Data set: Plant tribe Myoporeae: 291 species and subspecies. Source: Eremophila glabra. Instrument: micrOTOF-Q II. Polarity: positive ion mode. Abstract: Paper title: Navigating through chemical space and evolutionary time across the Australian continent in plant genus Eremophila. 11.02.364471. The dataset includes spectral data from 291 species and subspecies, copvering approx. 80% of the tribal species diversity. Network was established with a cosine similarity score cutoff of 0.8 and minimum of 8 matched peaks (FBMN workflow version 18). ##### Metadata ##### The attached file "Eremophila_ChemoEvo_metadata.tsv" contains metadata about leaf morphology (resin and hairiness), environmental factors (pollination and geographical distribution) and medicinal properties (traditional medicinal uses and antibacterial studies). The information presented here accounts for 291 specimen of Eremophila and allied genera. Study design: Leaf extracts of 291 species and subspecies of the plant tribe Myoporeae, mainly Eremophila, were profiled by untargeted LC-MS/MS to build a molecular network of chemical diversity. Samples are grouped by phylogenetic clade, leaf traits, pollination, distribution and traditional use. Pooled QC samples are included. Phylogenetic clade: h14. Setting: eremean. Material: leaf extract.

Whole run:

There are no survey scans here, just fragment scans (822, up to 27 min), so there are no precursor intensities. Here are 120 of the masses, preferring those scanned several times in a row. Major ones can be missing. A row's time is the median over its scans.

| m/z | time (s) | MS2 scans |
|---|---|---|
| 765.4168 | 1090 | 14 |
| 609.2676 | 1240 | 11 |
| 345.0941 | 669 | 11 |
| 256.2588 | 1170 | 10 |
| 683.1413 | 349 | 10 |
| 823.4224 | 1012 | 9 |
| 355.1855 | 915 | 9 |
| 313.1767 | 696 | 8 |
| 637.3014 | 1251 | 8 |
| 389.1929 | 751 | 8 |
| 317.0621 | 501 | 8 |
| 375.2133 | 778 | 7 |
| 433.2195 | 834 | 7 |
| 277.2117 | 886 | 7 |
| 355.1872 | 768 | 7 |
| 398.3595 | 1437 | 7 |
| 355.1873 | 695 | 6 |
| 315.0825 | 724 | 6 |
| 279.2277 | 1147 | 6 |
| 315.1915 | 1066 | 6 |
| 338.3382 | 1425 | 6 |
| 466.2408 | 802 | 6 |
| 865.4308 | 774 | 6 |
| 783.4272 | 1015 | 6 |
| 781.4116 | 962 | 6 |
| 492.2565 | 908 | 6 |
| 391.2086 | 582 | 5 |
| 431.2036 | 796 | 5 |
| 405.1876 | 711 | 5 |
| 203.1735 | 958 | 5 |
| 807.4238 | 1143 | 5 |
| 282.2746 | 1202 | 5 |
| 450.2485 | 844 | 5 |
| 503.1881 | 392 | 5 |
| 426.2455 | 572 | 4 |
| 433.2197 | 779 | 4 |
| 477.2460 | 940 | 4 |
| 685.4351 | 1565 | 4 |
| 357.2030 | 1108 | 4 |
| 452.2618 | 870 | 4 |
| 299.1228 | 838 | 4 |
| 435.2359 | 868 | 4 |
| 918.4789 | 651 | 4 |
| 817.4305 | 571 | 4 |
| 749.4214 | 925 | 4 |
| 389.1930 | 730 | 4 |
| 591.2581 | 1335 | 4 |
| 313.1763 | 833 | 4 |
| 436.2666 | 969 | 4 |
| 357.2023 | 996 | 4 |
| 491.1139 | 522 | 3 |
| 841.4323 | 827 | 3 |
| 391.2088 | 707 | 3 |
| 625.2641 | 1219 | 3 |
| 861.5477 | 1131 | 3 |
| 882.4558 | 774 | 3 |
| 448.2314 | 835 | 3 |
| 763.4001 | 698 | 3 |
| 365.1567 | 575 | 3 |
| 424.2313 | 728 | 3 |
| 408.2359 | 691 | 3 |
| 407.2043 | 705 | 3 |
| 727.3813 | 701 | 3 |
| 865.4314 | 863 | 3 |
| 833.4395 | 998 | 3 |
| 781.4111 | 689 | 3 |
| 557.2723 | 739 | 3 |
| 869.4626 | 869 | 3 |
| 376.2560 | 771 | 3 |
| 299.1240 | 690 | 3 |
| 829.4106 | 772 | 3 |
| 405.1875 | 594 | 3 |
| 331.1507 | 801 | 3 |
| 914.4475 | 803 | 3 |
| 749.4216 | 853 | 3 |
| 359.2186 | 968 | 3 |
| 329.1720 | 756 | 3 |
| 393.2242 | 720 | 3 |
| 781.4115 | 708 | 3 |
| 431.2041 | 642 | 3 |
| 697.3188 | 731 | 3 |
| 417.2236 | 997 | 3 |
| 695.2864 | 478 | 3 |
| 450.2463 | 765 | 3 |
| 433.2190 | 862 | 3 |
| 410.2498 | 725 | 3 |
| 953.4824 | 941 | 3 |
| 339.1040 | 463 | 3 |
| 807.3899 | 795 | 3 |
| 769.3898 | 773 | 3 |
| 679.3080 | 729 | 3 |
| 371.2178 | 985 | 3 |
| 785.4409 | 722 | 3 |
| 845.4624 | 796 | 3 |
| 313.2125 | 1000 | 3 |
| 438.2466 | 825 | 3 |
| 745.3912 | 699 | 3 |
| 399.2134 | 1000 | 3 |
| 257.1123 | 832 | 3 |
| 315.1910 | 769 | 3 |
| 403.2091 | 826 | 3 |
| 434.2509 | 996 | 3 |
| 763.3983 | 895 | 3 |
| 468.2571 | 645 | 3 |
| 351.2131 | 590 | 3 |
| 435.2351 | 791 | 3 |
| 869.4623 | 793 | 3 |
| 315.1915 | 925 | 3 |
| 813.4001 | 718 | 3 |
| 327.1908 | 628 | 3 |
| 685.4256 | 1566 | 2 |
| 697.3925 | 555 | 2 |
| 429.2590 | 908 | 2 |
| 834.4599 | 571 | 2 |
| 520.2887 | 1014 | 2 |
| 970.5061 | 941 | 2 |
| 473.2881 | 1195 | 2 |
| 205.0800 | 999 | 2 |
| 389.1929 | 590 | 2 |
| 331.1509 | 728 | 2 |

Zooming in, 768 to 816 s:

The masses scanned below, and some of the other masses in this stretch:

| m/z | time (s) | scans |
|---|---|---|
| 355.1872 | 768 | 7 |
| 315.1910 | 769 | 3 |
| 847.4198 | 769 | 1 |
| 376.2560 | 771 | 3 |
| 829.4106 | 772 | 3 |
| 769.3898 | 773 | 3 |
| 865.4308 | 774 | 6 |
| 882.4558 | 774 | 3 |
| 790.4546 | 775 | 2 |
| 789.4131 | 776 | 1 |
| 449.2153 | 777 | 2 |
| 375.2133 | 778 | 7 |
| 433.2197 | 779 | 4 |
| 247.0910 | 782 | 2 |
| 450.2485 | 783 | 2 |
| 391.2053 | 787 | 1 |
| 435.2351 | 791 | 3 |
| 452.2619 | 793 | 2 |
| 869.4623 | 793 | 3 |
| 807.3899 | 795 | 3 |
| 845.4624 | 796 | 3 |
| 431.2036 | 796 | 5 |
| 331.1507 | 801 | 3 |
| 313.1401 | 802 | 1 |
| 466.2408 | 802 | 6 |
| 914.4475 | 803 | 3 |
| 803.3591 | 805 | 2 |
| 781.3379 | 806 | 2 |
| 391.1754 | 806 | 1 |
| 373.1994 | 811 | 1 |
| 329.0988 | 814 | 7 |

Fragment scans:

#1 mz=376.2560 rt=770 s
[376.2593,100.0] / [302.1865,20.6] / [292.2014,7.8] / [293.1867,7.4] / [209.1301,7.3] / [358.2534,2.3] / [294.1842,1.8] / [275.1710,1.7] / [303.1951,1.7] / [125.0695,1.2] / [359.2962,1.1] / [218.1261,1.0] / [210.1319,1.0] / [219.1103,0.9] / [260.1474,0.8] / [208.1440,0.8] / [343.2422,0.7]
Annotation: Likely CC(C)(C)C(=O)Nc1cc(NC(=O)C(C)(C)C)cc(NC(=O)C(C)(C)C)c1 (C21H33N3O3, [M+H]+). Confidence 0.75.
Ranked candidates for C21H33N3O3 [M+H]+:
- CC(C)(C)C(=O)Nc1cc(NC(=O)C(C)(C)C)cc(NC(=O)C(C)(C)C)c1 75%
- something else 25%
Peak assignments:
- 376.2593 = C21H34N3O3+ (precursor)
- 303.1951 = C19H27O3+ (loss of C2H7N3)
- 302.1865 = C17H24N3O2+ (loss of C4H10O)
- 292.2014 = C16H26N3O2+ (loss of C5H8O)
- 219.1103 = C12H15N2O2+
- 218.1261 = C12H16N3O+
- 209.1301 = C11H17N2O2+
- 125.0695 = C6H9N2O+

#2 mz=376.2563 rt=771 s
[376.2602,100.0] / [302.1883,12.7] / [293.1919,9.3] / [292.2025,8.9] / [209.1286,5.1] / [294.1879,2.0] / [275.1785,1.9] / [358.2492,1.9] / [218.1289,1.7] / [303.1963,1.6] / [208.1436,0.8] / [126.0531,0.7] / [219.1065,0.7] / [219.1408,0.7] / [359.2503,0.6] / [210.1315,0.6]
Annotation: [M+H]+ of C21H33N3O3; best candidate, uncertain: CC(C)(C)C(=O)Nc1cc(NC(=O)C(C)(C)C)cc(NC(=O)C(C)(C)C)c1. A better scan would help confirm this. Confidence 0.57.
Ranked candidates for C21H33N3O3 [M+H]+:
- CC(C)(C)C(=O)Nc1cc(NC(=O)C(C)(C)C)cc(NC(=O)C(C)(C)C)c1 57%
- something else 43%
Peak assignments:
- 376.2602 = C21H34N3O3+ (precursor)
- 358.2492 = C21H32N3O2+ (loss of H2O)
- 303.1963 = C19H27O3+ (loss of C2H7N3)
- 302.1883 = C17H24N3O2+ (loss of C4H10O)
- 294.1879 = C20H24NO+
- 218.1289 = C12H16N3O+
- 209.1286 = C11H17N2O2+
- 208.1436 = C11H18N3O+
- 126.0531 = C6H8NO2+

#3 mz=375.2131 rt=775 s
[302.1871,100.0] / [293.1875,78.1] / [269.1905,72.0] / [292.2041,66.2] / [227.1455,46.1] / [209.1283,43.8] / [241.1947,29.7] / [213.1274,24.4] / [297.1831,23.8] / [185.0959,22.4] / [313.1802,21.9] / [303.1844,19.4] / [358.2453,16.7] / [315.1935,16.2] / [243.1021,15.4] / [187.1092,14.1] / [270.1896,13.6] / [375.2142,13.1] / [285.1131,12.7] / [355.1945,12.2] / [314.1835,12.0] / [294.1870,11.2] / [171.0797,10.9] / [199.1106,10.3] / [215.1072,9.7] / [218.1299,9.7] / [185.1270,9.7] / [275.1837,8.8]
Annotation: Tentative composition C22H31O5+. Confidence 0.67.
Peak assignments:
- 375.2142 = C22H31O5+ (precursor)
- 315.1935 = C20H27O3+ (loss of C2H4O2)
- 313.1802 = C20H25O3+ (loss of C2H6O2)
- 297.1831 = C20H25O2+ (loss of C2H6O3)
- 293.1875 = C21H25O+
- 275.1837 = C14H27O5+
- 269.1905 = C19H25O+
- 243.1021 = C15H15O3+
- 241.1947 = C18H25+
- 227.1455 = C16H19O+
- 215.1072 = C14H15O2+
- 213.1274 = C15H17O+
- 199.1106 = C14H15O+
- 185.0959 = C13H13O+
- 171.0797 = C12H11O+

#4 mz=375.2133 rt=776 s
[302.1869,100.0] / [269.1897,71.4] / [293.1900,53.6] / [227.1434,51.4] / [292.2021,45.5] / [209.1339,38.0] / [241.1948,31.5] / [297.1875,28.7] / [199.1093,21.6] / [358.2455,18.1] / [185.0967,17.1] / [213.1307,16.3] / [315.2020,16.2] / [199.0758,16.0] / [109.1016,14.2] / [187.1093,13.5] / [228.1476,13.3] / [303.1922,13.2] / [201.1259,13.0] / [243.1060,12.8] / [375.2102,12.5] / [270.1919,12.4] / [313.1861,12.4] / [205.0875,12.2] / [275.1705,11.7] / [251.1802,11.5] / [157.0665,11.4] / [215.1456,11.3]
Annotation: Tentative composition C22H31O5+. Confidence 0.63.
Peak assignments:
- 297.1875 = C20H25O2+ (loss of C2H6O3)
- 293.1900 = C21H25O+
- 269.1897 = C19H25O+
- 251.1802 = C19H23+
- 241.1948 = C18H25+
- 227.1434 = C16H19O+
- 209.1339 = C16H17+
- 205.0875 = C12H13O3+
- 201.1259 = C14H17O+
- 199.1093 = C14H15O+
- 199.0758 = C13H11O2+
- 185.0967 = C13H13O+
- 157.0665 = C11H9O+
- 109.1016 = C8H13+

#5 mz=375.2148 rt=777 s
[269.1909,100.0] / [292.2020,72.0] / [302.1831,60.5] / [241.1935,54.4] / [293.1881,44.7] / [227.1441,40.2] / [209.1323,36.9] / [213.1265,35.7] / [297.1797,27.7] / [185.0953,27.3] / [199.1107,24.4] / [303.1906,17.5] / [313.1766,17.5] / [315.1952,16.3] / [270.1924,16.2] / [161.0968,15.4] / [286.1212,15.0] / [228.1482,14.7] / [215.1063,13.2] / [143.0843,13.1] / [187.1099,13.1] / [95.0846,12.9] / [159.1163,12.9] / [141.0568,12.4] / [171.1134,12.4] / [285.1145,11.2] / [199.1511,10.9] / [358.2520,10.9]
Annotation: Tentative composition C22H31O5+. Confidence 0.67.
Peak assignments:
- 315.1952 = C20H27O3+ (loss of C2H4O2)
- 313.1766 = C20H25O3+ (loss of C2H6O2)
- 293.1881 = C21H25O+
- 269.1909 = C19H25O+
- 241.1935 = C18H25+
- 227.1441 = C16H19O+
- 215.1063 = C14H15O2+
- 213.1265 = C15H17O+
- 209.1323 = C16H17+
- 199.1107 = C14H15O+
- 187.1099 = C13H15O+
- 185.0953 = C13H13O+
- 161.0968 = C11H13O+
- 159.1163 = C12H15+
- 143.0843 = C11H11+
- 95.0846 = C7H11+

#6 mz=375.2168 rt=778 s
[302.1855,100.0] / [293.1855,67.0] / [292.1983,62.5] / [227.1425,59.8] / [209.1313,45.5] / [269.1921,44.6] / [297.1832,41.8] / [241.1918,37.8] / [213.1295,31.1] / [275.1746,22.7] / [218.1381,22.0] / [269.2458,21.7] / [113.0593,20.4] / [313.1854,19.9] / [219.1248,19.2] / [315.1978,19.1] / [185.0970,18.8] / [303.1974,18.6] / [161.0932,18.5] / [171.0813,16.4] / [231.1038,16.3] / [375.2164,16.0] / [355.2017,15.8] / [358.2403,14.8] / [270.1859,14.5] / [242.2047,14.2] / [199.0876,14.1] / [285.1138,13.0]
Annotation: Tentative composition C22H31O5+. Confidence 0.83.
Peak assignments:
- 375.2164 = C22H31O5+ (precursor)
- 315.1978 = C20H27O3+ (loss of C2H4O2)
- 303.1974 = C19H27O3+ (loss of C3H4O2)
- 297.1832 = C20H25O2+ (loss of C2H6O3)
- 269.1921 = C19H25O+
- 231.1038 = C14H15O3+
- 227.1425 = C16H19O+
- 219.1248 = C10H19O5+
- 213.1295 = C15H17O+
- 209.1313 = C16H17+
- 185.0970 = C13H13O+
- 171.0813 = C12H11O+
- 113.0593 = C6H9O2+

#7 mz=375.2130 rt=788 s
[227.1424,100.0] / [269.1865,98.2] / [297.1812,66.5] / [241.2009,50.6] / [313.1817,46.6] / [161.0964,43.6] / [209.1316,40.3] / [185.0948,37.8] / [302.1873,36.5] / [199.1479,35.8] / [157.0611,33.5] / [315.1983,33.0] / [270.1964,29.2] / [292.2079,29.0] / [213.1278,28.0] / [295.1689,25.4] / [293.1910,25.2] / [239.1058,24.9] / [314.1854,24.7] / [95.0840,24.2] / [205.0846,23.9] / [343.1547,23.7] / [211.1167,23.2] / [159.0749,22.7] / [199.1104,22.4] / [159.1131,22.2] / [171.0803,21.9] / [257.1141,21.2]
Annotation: Composition C22H31O5+; not identified further. Confidence 0.96. Likely class: Prenol lipids. A better scan would help confirm this.
Peak assignments:
- 315.1983 = C20H27O3+ (loss of C2H4O2)
- 313.1817 = C20H25O3+ (loss of C2H6O2)
- 297.1812 = C20H25O2+ (loss of C2H6O3)
- 295.1689 = C20H23O2+
- 293.1910 = C21H25O+
- 269.1865 = C19H25O+
- 257.1141 = C16H17O3+
- 227.1424 = C16H19O+
- 213.1278 = C15H17O+
- 209.1316 = C16H17+
- 205.0846 = C12H13O3+
- 199.1479 = C15H19+
- 199.1104 = C14H15O+
- 185.0948 = C13H13O+
- 171.0803 = C12H11O+
- 161.0964 = C11H13O+
- 95.0840 = C7H11+

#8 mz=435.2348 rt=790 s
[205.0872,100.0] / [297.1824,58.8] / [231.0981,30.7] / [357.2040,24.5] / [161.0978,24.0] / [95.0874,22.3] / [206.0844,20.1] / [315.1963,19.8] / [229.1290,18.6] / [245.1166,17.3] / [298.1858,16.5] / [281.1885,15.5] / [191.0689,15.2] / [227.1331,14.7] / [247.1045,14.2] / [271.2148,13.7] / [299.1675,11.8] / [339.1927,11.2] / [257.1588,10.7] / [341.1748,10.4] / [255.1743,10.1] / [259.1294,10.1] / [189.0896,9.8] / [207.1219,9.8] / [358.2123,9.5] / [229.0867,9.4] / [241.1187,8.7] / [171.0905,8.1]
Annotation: C24H35O7+; most likely C24H34O7 as [M+H]+. No structure assigned. Confidence 0.89. Likely class: Prenol lipids. A better scan would help confirm this.
Peak assignments:
- 357.2040 = C22H29O4+ (loss of C2H6O3)
- 341.1748 = C21H25O4+
- 339.1927 = C22H27O3+
- 315.1963 = C20H27O3+
- 297.1824 = C20H25O2+
- 281.1885 = C20H25O+
- 255.1743 = C18H23O+
- 245.1166 = C15H17O3+
- 229.0867 = C14H13O3+
- 207.1219 = C9H19O5+
- 205.0872 = C12H13O3+
- 191.0689 = C11H11O3+
- 189.0896 = C12H13O2+
- 161.0978 = C11H13O+

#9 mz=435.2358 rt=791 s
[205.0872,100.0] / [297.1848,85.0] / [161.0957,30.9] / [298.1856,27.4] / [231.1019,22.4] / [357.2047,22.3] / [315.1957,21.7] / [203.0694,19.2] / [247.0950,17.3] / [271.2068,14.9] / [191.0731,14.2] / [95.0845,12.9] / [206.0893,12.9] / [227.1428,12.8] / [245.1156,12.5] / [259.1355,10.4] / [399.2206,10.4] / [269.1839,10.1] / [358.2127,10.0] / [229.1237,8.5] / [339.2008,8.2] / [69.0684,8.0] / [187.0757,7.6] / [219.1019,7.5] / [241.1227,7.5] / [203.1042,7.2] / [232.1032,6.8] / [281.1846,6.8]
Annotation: C24H35O7+; most likely C24H34O7 as [M+H]+. No structure assigned. Confidence 0.92.
Peak assignments:
- 399.2206 = C24H31O5+ (loss of 2 H2O)
- 357.2047 = C22H29O4+ (loss of C2H6O3)
- 315.1957 = C20H27O3+
- 297.1848 = C20H25O2+
- 271.2068 = C19H27O+
- 259.1355 = C16H19O3+
- 247.0950 = C14H15O4+
- 245.1156 = C15H17O3+
- 241.1227 = C16H17O2+
- 231.1019 = C14H15O3+
- 229.1237 = C15H17O2+
- 227.1428 = C16H19O+
- 219.1019 = C13H15O3+
- 205.0872 = C12H13O3+
- 203.1042 = C13H15O2+
- 203.0694 = C12H11O3+
- 187.0757 = C12H11O2+
- 161.0957 = C11H13O+
- 95.0845 = C7H11+
- 69.0684 = C5H9+

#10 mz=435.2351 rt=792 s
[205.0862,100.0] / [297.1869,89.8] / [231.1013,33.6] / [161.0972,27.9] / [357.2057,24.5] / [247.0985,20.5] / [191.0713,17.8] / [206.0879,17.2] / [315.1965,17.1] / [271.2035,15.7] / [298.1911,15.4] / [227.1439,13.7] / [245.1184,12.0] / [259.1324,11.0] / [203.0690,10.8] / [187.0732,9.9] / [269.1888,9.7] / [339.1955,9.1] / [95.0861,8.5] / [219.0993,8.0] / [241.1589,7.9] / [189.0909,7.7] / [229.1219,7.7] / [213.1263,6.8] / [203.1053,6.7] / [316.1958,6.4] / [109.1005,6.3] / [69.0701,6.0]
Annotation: C24H35O7+; most likely C24H34O7 as [M+H]+. No structure assigned. Confidence 0.93. Likely class: Prenol lipids.
Peak assignments:
- 357.2057 = C22H29O4+ (loss of C2H6O3)
- 339.1955 = C22H27O3+
- 315.1965 = C20H27O3+
- 297.1869 = C20H25O2+
- 271.2035 = C19H27O+
- 269.1888 = C19H25O+
- 259.1324 = C16H19O3+
- 247.0985 = C14H15O4+
- 245.1184 = C15H17O3+
- 241.1589 = C17H21O+
- 231.1013 = C14H15O3+
- 229.1219 = C15H17O2+
- 227.1439 = C16H19O+
- 219.0993 = C13H15O3+
- 213.1263 = C15H17O+
- 205.0862 = C12H13O3+
- 203.1053 = C13H15O2+
- 203.0690 = C12H11O3+
- 191.0713 = C11H11O3+
- 189.0909 = C12H13O2+
- 187.0732 = C12H11O2+
- 161.0972 = C11H13O+
- 109.1005 = C8H13+
- 95.0861 = C7H11+
- 69.0701 = C5H9+

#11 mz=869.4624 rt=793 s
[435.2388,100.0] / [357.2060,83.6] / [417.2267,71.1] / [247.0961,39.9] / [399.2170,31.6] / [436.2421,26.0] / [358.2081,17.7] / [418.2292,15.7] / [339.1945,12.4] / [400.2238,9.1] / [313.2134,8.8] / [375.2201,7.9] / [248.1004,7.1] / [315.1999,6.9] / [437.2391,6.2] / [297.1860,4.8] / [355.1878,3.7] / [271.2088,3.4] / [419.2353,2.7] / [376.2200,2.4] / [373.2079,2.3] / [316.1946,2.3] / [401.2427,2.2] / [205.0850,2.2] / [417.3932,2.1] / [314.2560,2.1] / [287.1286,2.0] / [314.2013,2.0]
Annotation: Elutes with scan 8, and together they fit one molecule, C24H34O7, as [M+H]+ there and [2M+H]+ here. That would make the ion C48H69O14+.
Peak assignments:
- 437.2391 = C20H37O10+
- 435.2388 = C24H35O7+
- 417.2267 = C24H33O6+
- 399.2170 = C24H31O5+
- 375.2201 = C22H31O5+
- 357.2060 = C22H29O4+
- 339.1945 = C22H27O3+
- 313.2134 = C21H29O2+
- 297.1860 = C20H25O2+
- 247.0961 = C14H15O4+

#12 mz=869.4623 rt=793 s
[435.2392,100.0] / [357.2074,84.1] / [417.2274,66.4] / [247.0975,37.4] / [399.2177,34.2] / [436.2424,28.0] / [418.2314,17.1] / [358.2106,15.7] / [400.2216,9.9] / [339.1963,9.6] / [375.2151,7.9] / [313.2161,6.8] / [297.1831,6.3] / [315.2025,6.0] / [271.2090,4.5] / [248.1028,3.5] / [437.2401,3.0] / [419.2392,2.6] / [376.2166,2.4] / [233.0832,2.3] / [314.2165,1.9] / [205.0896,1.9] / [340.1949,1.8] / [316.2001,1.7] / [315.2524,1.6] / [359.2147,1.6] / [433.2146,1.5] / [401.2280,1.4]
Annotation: Elutes with scan 8, and the two masses fit one molecule, C24H34O7, as [M+H]+ there and [2M+H]+ here. The ion is then C48H69O14+.
Peak assignments:
- 435.2392 = C24H35O7+
- 417.2274 = C24H33O6+
- 375.2151 = C22H31O5+
- 339.1963 = C22H27O3+
- 313.2161 = C21H29O2+
- 297.1831 = C20H25O2+
- 247.0975 = C14H15O4+

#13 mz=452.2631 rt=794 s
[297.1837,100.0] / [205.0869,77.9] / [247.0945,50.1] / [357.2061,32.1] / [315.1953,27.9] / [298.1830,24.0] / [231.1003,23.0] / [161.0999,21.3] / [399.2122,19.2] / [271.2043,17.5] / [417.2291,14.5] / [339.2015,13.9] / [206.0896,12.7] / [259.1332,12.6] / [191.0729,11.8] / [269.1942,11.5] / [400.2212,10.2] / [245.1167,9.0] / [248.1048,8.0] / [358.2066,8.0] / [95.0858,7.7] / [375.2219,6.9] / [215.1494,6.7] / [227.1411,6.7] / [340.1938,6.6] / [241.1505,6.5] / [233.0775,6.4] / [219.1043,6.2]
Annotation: Comes out with scan 8, and the two masses fit one molecule, C24H34O7, as [M+H]+ there and [M+NH4]+ here. So this ion is probably C24H38NO7+.
Peak assignments:
- 417.2291 = C24H33O6+ (loss of H2O + NH3)
- 399.2122 = C24H31O5+ (loss of 2 H2O + NH3)
- 357.2061 = C22H29O4+
- 340.1938 = C21H26NO3+
- 315.1953 = C20H27O3+
- 298.1830 = C12H28NO7+
- 271.2043 = C19H27O+
- 259.1332 = C16H19O3+
- 248.1048 = C17H14NO+
- 247.0945 = C14H15O4+
- 245.1167 = C15H17O3+
- 231.1003 = C14H15O3+
- 227.1411 = C16H19O+
- 205.0869 = C12H13O3+
- 95.0858 = C7H11+

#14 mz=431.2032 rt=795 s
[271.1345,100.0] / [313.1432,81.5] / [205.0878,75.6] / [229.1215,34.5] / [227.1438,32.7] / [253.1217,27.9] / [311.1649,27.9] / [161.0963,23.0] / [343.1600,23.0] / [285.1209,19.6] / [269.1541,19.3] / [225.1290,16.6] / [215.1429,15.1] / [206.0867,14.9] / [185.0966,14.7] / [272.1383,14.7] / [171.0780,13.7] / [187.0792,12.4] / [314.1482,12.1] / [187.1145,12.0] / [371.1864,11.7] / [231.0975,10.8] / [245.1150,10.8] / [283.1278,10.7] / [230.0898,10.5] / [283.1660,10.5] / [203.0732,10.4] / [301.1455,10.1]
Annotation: Probably not a sample metabolite as such: calcium adduct ion, CaC16H39O8S+. Confidence 0.65.

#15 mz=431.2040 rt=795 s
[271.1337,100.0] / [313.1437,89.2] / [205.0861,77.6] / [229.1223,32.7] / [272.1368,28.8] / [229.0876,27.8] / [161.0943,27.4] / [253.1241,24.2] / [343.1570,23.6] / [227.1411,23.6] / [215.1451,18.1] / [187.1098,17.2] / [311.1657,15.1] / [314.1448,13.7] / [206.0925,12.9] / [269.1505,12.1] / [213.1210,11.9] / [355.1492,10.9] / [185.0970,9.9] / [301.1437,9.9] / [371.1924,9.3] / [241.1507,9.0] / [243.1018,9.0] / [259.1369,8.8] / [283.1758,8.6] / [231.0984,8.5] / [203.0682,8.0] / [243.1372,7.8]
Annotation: Probably not a sample metabolite as such: calcium adduct ion, CaC16H39O8S+. Confidence 0.65.

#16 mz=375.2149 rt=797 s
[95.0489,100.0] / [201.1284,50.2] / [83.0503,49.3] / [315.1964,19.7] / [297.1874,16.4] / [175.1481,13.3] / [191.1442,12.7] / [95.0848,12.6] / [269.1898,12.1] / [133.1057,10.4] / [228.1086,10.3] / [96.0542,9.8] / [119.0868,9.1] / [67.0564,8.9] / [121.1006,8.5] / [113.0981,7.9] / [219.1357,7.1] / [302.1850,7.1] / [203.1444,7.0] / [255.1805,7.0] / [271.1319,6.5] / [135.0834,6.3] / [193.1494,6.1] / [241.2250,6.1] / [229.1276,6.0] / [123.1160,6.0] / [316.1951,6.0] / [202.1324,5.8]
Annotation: Composition C22H31O5+; not identified further. Confidence 1.00.
Peak assignments:
- 315.1964 = C20H27O3+ (loss of C2H4O2)
- 297.1874 = C20H25O2+ (loss of C2H6O3)
- 271.1319 = C17H19O3+
- 269.1898 = C19H25O+
- 219.1357 = C14H19O2+
- 203.1444 = C14H19O+
- 201.1284 = C14H17O+
- 191.1442 = C13H19O+
- 175.1481 = C13H19+
- 123.1160 = C9H15+
- 121.1006 = C9H13+
- 119.0868 = C9H11+
- 95.0848 = C7H11+
- 95.0489 = C6H7O+
- 83.0503 = C5H7O+

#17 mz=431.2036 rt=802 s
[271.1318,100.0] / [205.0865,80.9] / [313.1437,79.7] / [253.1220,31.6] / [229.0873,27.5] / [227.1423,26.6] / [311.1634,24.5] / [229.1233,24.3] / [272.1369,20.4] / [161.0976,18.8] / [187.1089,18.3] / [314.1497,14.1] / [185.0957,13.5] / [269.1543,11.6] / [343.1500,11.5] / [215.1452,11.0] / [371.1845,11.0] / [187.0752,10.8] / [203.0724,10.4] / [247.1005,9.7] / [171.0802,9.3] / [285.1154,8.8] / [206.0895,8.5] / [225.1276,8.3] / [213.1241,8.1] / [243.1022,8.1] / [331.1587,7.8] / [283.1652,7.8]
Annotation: Probably not a sample metabolite as such: calcium adduct ion, CaC16H39O8S+. Confidence 0.65.

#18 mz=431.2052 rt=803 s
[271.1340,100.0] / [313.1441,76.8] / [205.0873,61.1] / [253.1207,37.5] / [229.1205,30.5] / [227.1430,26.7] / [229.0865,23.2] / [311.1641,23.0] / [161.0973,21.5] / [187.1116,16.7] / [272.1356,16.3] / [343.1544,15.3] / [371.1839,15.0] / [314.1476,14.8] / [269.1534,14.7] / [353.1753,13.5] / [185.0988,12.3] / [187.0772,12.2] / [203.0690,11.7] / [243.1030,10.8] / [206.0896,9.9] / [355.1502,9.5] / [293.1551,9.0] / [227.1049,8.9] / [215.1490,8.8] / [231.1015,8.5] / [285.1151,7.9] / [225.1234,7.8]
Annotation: Probably not a sample metabolite as such: calcium adduct ion, CaC16H39O8S+. Confidence 0.65.

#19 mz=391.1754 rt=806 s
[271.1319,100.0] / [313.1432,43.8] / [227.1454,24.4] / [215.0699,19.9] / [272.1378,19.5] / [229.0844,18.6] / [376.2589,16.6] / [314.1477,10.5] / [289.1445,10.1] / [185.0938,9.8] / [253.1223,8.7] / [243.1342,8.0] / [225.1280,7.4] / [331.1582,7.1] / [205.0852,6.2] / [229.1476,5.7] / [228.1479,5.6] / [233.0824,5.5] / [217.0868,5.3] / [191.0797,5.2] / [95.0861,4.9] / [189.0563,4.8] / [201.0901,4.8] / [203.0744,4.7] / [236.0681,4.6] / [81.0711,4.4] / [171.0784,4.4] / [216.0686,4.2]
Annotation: Tentative composition C21H27O7+. Confidence 0.81.
Peak assignments:
- 313.1432 = C19H21O4+ (loss of C2H6O3)
- 289.1445 = C17H21O4+
- 271.1319 = C17H19O3+
- 253.1223 = C17H17O2+
- 233.0824 = C13H13O4+
- 229.0844 = C14H13O3+
- 227.1454 = C16H19O+
- 225.1280 = C16H17O+
- 217.0868 = C13H13O3+
- 215.0699 = C13H11O3+
- 205.0852 = C12H13O3+
- 201.0901 = C13H13O2+
- 189.0563 = C11H9O3+
- 185.0938 = C13H13O+
- 171.0784 = C12H11O+
- 95.0861 = C7H11+
- 81.0711 = C6H9+

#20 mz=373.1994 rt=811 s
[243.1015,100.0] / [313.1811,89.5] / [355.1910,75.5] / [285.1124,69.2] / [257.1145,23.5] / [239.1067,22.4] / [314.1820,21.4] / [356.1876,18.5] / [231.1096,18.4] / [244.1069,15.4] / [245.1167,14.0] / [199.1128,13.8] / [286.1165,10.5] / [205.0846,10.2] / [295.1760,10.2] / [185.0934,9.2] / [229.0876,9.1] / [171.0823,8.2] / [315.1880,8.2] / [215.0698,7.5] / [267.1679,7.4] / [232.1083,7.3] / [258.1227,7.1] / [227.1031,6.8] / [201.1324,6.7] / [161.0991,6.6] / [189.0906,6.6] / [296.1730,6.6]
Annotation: Tentative composition C22H29O5+. Confidence 0.79.
Peak assignments:
- 355.1910 = C22H27O4+ (loss of H2O)
- 313.1811 = C20H25O3+ (loss of C2H4O2)
- 285.1124 = C17H17O4+ (loss of C5H12O)
- 257.1145 = C16H17O3+
- 245.1167 = C15H17O3+
- 243.1015 = C15H15O3+
- 239.1067 = C16H15O2+
- 229.0876 = C14H13O3+
- 215.0698 = C13H11O3+
- 205.0846 = C12H13O3+
- 199.1128 = C14H15O+
- 189.0906 = C12H13O2+

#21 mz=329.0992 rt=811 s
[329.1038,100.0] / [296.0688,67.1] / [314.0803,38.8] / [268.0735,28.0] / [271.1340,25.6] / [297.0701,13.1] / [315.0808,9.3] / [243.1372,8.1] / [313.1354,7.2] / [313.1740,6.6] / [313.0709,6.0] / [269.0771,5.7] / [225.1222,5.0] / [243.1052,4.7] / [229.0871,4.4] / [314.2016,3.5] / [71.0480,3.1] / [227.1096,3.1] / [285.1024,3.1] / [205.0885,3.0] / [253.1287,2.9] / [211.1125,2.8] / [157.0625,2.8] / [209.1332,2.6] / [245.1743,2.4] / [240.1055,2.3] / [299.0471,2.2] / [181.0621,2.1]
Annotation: C18H17O6+; most likely C18H16O6 as [M+H]+. No structure assigned. Confidence 0.83.
Ranked candidates for C18H16O6 [M+H]+:
- Alnustin, COc1cc2oc(-c3ccccc3)c(OC)c(=O)c2c(O)c1OC 9%
- COc1cc(-c2cc(=O)oc3cc(O)ccc23)cc(OC)c1OC 4%
- something else 87%
Peak assignments:
- 329.1038 = C18H17O6+ (precursor)
- 313.0709 = C17H13O6+ (loss of CH4)
- 229.0871 = C14H13O3+
- 211.1125 = C15H15O+
- 71.0480 = C4H7O+

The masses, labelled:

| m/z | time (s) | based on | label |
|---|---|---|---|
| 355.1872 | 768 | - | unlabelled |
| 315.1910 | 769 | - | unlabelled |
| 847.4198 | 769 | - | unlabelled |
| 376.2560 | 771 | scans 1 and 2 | likely CC(C)(C)C(=O)Nc1cc(NC(=O)C(C)(C)C)cc(NC(=O)C(C)(C)C)c1, C21H33N3O3 [M+H]+, usually a lab contaminant |
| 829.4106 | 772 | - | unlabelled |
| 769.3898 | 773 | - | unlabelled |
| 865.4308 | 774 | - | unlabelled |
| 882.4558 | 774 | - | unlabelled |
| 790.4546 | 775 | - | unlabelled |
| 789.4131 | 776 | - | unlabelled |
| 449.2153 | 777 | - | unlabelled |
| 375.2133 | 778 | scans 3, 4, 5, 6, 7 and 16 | tentatively C22H31O5+ |
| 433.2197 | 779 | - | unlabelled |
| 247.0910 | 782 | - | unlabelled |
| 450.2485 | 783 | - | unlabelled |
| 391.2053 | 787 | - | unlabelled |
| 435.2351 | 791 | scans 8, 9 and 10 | probably C24H34O7 [M+H]+ |
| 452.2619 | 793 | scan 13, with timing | probably [M+NH4]+ of the molecule that gives 435.2351 (C24H34O7) |
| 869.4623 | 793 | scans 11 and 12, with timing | probably [2M+H]+ of the molecule that gives 435.2351 (C24H34O7) |
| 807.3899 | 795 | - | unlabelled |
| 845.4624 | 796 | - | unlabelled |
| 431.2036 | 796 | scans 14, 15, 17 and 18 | probably a calcium adduct ion |
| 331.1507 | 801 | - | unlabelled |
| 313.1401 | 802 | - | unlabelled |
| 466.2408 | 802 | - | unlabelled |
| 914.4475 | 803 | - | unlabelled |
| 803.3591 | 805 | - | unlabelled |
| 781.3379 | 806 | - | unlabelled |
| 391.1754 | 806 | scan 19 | tentatively C21H27O7+ |
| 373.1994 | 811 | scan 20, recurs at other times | tentatively C22H29O5+ (perhaps background, or a peak's tail) |
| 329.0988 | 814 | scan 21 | probably C18H16O6 [M+H]+ |

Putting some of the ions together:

- At 791 s, 3 masses probably come from one molecule, C24H34O7: 435.2351 [M+H]+, 452.2619 [M+NH4]+ and 869.4623 [2M+H]+.